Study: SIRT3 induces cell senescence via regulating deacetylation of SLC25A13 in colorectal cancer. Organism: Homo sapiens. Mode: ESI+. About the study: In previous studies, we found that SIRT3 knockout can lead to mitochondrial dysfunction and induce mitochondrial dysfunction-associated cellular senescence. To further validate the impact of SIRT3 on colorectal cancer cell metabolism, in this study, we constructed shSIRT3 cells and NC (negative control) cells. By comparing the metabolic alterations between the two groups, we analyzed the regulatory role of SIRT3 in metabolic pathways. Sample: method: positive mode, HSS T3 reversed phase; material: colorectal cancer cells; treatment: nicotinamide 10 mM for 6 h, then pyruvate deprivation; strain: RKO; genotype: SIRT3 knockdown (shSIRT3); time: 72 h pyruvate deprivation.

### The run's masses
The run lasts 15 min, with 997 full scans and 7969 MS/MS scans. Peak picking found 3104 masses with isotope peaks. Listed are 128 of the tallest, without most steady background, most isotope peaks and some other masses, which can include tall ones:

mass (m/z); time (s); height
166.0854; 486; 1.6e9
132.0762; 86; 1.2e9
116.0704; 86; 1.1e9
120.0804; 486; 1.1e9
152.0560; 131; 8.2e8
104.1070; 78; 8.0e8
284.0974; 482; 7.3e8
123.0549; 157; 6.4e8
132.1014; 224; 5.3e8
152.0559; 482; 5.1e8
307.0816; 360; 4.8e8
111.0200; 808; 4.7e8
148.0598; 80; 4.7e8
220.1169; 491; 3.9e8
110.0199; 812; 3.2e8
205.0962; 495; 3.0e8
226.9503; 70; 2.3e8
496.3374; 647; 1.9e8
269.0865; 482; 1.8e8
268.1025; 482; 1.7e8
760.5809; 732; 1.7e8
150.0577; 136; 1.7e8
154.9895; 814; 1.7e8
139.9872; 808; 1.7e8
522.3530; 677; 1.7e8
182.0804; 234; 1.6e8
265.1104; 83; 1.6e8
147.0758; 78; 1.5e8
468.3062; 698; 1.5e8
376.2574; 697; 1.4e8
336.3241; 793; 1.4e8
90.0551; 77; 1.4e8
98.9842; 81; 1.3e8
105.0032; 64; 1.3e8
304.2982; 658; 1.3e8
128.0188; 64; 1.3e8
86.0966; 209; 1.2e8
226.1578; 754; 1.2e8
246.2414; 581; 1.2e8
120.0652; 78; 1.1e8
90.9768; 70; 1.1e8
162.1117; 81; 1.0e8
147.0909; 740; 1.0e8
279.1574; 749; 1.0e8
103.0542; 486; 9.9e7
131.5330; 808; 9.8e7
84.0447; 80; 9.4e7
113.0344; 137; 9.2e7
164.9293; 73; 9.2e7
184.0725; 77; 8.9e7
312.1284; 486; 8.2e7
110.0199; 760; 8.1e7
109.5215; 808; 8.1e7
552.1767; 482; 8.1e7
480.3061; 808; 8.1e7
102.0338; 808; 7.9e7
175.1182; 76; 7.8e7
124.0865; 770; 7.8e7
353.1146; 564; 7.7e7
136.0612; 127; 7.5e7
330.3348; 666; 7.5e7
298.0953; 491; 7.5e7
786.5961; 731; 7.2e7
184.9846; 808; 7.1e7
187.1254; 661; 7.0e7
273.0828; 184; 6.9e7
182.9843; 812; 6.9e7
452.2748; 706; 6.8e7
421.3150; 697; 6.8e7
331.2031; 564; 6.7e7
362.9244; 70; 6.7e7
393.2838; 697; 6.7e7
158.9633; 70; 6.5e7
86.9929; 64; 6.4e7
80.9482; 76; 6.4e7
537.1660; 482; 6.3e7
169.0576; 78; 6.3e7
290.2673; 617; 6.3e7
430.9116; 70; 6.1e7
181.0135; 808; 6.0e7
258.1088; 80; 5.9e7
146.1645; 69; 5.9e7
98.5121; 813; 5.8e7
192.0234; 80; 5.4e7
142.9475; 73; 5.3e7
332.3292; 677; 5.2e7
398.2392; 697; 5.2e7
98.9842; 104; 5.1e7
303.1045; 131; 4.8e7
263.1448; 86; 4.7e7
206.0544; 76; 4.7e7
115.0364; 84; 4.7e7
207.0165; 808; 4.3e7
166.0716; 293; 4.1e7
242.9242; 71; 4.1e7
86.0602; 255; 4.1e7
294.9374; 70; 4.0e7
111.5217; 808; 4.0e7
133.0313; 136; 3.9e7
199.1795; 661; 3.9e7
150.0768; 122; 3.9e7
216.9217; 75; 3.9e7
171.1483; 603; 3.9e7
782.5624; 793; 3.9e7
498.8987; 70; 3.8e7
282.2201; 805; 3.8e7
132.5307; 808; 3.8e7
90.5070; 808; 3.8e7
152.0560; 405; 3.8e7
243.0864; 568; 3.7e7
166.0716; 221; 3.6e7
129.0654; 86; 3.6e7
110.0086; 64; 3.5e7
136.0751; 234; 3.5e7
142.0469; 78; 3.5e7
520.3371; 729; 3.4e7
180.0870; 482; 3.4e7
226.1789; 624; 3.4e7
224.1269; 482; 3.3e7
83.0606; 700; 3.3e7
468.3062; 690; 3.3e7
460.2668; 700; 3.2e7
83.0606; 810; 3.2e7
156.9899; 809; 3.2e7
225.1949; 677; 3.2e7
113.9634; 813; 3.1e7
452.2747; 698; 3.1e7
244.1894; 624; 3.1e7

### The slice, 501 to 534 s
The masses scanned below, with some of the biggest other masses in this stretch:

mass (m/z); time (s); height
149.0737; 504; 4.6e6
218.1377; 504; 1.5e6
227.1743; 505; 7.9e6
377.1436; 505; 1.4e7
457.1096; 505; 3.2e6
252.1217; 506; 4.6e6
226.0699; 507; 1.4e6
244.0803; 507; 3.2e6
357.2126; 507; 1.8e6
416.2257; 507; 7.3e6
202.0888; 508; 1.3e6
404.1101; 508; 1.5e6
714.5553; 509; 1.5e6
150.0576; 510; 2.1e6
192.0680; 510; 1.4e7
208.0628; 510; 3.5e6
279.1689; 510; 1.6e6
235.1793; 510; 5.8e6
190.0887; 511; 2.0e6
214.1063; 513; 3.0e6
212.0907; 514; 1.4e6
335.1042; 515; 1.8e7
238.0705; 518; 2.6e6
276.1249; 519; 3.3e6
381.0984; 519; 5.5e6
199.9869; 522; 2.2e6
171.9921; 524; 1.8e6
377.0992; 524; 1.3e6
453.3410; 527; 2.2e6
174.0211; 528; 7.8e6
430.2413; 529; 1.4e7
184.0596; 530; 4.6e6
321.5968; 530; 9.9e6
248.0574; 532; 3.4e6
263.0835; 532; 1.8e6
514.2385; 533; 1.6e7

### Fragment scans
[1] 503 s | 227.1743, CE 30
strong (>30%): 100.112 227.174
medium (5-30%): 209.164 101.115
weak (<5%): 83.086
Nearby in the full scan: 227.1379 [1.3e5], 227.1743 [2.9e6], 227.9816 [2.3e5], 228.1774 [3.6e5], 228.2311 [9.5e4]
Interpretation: Fragment formulas: 209.164 C12H21N2O+, 100.112 C6H14N+, 83.086 C6H11+. Composition C12H23N2O2+; not identified further. (p = 1.00)

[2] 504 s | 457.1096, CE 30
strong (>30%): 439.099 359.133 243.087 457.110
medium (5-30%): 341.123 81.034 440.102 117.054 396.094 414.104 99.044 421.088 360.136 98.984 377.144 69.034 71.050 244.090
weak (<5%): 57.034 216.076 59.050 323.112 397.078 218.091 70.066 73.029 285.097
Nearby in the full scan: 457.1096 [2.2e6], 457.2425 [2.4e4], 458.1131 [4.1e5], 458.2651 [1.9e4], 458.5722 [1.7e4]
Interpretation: The precursor loses H2O (water) to 439.099, H3O4P (phosphoric acid) to 359.133. Neutral formula C17H21N4O9P ([M+H]+); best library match flavin mononucleotide, SMILES Cc1cc2nc3c(=O)[nH]c(=O)nc-3n(CC(O)C(O)C(O)COP(=O)(O)O)c2cc1C.

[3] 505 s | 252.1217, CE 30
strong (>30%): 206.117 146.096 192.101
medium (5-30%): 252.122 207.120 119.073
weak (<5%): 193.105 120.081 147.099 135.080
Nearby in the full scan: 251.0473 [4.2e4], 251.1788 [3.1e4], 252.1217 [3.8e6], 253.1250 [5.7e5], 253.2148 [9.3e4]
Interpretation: Assigned ions: 206.117 C12H16NO2+, 192.101 C11H14NO2+, 146.096 C10H12N+, 120.081 C8H10N+. Ion C13H18NO4+, likely [M+H]+ of C13H17NO4; structure open. (p = 0.99).
Structure candidates for C13H17NO4 [M+H]+, most likely first:
- 0.10 COC(=O)C(C)NC(Cc1ccccc1)C(=O)O (in silico)
- 0.08 1-methyl hydrogen 3-phenyl-2(s),2'(s)-iminodipropionate, COC(=O)C(Cc1ccccc1)NC(C)C(=O)O
- 0.04 CC(CC(=O)O)NC(Cc1ccccc1)C(=O)O (in silico)
- 0.78 something else

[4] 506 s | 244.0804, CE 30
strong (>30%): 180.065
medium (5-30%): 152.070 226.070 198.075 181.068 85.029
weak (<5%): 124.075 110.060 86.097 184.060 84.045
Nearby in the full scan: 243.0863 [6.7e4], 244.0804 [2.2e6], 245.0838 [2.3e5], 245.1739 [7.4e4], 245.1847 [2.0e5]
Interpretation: Assigned product ions: 226.070 C10H12NO5+, 198.075 C9H12NO4+, 180.065 C9H10NO3+, 152.070 C8H10NO2+. Ion C10H14NO6+, likely [M+H]+ of C10H13NO6; structure open. (p = 0.78)

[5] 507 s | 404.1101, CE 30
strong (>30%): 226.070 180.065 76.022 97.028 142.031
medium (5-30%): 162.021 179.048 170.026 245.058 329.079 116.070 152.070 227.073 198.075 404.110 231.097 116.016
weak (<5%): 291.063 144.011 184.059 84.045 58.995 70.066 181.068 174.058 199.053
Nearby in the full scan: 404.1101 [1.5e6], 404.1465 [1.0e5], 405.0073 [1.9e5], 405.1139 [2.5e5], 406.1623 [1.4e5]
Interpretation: Assigned product ions: 226.070 C10H12NO5+, 180.065 C9H10NO3+, 162.021 C5H8NO3S+, 142.031 C6H8NOS+, 97.028 C5H5O2+, 76.022 C2H6NS+. Level 4: C15H21N3O8S | [M+H]+.

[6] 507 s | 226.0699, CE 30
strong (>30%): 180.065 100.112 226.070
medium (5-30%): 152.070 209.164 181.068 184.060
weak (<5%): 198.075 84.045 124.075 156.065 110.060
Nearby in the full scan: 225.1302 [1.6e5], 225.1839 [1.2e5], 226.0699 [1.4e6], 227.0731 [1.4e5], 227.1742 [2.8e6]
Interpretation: Appears at about the same time as scan 4, and the two masses fit one molecule, C10H13NO6, as [M+H]+ there and [M+H-H2O]+ here. That would make the ion C10H12NO5+.

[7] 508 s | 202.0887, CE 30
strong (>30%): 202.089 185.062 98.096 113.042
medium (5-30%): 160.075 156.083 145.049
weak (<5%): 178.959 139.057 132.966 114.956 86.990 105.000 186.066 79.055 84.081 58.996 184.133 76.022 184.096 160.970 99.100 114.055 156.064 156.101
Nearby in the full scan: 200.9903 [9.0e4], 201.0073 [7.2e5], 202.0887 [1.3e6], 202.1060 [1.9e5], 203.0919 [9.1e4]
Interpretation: Precursor loses NH3 to 185.062, CH2O2 to 156.083. Peaks explained: 185.062 C9H13O2S+, 113.042 C6H9S+, 98.096 C6H12N+. Tentatively 1-thia-4-azaspiro[4.5]decane-3-carboxylic acid, O=C(O)C1CSC2(CCCCC2)N1 (C9H15NO2S, [M+H]+). (p = 0.52). Class: Carboxylic acids and derivatives.
Structure candidates for C9H15NO2S [M+H]+, most likely first:
- 0.52 1-thia-4-azaspiro[4.5]decane-3-carboxylic acid, O=C(O)C1CSC2(CCCCC2)N1
- 0.04 O=C(O)C1CSC2CCCCC2N1
- 0.03 2-cyclopentyl-1,3-thiazolidine-4-carboxylic acid, O=C(O)C1CSC(C2CCCC2)N1
- 0.41 something else

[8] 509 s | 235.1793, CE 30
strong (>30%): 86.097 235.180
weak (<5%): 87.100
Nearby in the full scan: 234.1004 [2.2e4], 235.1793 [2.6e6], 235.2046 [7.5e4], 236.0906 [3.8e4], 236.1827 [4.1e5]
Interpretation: Ion C14H23N2O+, likely [M+H]+ of C14H22N2O; structure open. (p = 0.99)

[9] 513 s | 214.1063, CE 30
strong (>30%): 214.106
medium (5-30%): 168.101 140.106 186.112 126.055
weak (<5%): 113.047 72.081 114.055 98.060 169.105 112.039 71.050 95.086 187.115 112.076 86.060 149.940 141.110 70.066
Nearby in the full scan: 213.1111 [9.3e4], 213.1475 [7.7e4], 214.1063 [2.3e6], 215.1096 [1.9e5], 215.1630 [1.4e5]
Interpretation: Fragments: 186.112 C9H16NO3+, 168.101 C9H14NO2+, 140.106 C8H14NO+. Ion C10H16NO4+, likely [M+H]+ of C10H15NO4; structure open. (p = 0.89).
Structure candidates for C10H15NO4 [M+H]+, most likely first:
- 0.05 Cc1cc(O)n(C(C(=O)O)C(C)C)c1O (in silico)
- 0.05 2-(2,3-dihydrofuran-4-carbonylamino)-3-methylbutanoic acid, CC(C)C(NC(=O)C1=COCC1)C(=O)O
- 0.90 something else

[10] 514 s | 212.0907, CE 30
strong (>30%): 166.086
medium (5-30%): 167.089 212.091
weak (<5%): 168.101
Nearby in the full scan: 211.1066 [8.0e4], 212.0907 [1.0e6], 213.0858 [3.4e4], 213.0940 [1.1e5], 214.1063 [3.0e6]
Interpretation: Ion C10H14NO4+, likely [M+H]+ of C10H13NO4; structure open. (p = 0.95)

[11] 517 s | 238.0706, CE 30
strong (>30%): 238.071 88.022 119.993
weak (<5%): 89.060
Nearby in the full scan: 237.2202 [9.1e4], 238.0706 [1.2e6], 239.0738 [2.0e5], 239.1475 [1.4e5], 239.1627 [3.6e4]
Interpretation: Tentative composition C12H16NS2+. (p = 0.66).
Structure candidates for C12H17NOS2 [M+H-H2O]+, most likely first:
- 0.07 CC(SC(=S)N(C)C)C(O)c1ccccc1 (in silico)
- 0.04 CN(C)C(=S)SCC(C)(O)c1ccccc1 (in silico)
- 0.89 something else

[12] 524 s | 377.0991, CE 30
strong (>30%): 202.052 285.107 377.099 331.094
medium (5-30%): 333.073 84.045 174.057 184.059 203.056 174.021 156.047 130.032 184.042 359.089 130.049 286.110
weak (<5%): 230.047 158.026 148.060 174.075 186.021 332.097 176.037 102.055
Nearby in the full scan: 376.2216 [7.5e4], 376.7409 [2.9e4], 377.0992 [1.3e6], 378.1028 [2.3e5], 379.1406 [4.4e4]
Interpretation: Precursor loses CH2O2 to 331.094. Fragments with one fitting formula: 130.049 C5H8NO3+, 84.045 C4H6NO+.

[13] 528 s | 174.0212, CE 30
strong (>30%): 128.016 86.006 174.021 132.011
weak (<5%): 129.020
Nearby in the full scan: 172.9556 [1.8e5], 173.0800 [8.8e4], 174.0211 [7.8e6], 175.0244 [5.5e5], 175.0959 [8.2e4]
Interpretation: Ion C6H8NO3S+, likely [M+H]+ of C6H7NO3S; structure open. (p = 0.78).
Structure candidates for C6H7NO3S [M+H]+, most likely first:
- 0.21 CC(=O)C1=NC(C(=O)O)CS1 (in silico)
- 0.07 7-oxo-4-thia-1-azabicyclo[3.2.0]heptane-2-carboxylic acid, O=C(O)C1CSC2CC(=O)N21
- 0.72 something else

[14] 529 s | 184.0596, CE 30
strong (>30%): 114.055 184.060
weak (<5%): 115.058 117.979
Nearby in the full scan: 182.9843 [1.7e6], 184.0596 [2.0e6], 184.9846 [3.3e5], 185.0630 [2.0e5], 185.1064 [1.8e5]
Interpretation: Composition C8H10NO4+; not identified further. (p = 0.98)

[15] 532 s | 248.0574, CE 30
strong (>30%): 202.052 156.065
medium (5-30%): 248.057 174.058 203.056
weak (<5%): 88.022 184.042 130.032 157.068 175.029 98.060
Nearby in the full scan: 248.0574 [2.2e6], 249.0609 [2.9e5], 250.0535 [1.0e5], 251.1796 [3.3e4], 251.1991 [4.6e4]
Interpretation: Assigned product ions: 202.052 C8H12NO3S+, 156.065 C7H10NO3+. Composition C9H14NO5S+; not identified further. (p = 0.96)

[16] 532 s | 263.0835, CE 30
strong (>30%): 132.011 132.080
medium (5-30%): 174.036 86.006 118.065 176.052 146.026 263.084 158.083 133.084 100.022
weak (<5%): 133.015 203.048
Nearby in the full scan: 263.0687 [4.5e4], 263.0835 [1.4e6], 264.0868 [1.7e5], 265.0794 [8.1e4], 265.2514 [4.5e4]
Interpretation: Assigned product ions: 132.080 C9H10N+, 132.011 C4H6NO2S+. Composition C13H15N2O2S+; not identified further. (p = 0.98)

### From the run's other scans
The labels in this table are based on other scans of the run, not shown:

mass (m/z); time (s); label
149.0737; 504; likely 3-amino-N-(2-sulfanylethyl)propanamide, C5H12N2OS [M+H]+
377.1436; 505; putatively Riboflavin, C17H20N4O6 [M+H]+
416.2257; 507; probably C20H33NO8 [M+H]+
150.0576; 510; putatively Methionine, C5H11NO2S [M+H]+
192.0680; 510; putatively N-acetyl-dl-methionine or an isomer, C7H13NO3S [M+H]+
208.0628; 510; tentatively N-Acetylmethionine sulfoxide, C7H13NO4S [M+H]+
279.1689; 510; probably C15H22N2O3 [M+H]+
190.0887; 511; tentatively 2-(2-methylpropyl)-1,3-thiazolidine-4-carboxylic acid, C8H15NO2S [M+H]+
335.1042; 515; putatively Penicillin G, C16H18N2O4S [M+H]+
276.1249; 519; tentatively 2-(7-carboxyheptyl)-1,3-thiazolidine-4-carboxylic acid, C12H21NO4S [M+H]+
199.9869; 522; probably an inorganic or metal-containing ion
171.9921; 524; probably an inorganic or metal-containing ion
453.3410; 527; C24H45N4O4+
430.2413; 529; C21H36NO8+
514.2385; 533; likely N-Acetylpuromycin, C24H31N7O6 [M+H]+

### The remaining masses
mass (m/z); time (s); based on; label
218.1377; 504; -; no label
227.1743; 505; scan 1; C12H23N2O2+
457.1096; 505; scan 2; putatively flavin mononucleotide, C17H21N4O9P [M+H]+
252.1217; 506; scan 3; probably C13H17NO4 [M+H]+
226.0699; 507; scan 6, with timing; probably [M+H-H2O]+ of the molecule that gives 244.0803 (C10H13NO6)
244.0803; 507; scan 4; probably C10H13NO6 [M+H]+
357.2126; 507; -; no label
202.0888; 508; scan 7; tentatively 1-thia-4-azaspiro[4.5]decane-3-carboxylic acid, C9H15NO2S [M+H]+
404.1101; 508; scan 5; probably C15H21N3O8S [M+H]+
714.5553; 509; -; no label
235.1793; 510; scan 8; probably C14H22N2O [M+H]+
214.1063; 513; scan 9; probably C10H15NO4 [M+H]+
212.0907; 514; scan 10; probably C10H13NO4 [M+H]+
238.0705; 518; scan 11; tentatively C12H16NS2+
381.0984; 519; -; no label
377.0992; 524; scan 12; no label
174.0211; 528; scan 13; probably C6H7NO3S [M+H]+
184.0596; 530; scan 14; C8H10NO4+
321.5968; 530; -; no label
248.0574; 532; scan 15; C9H14NO5S+
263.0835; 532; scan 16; C13H15N2O2S+

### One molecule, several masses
- At 507 s, 2 masses probably come from one molecule, C10H13NO6: 244.0803 [M+H]+ and 226.0699 [M+H-H2O]+.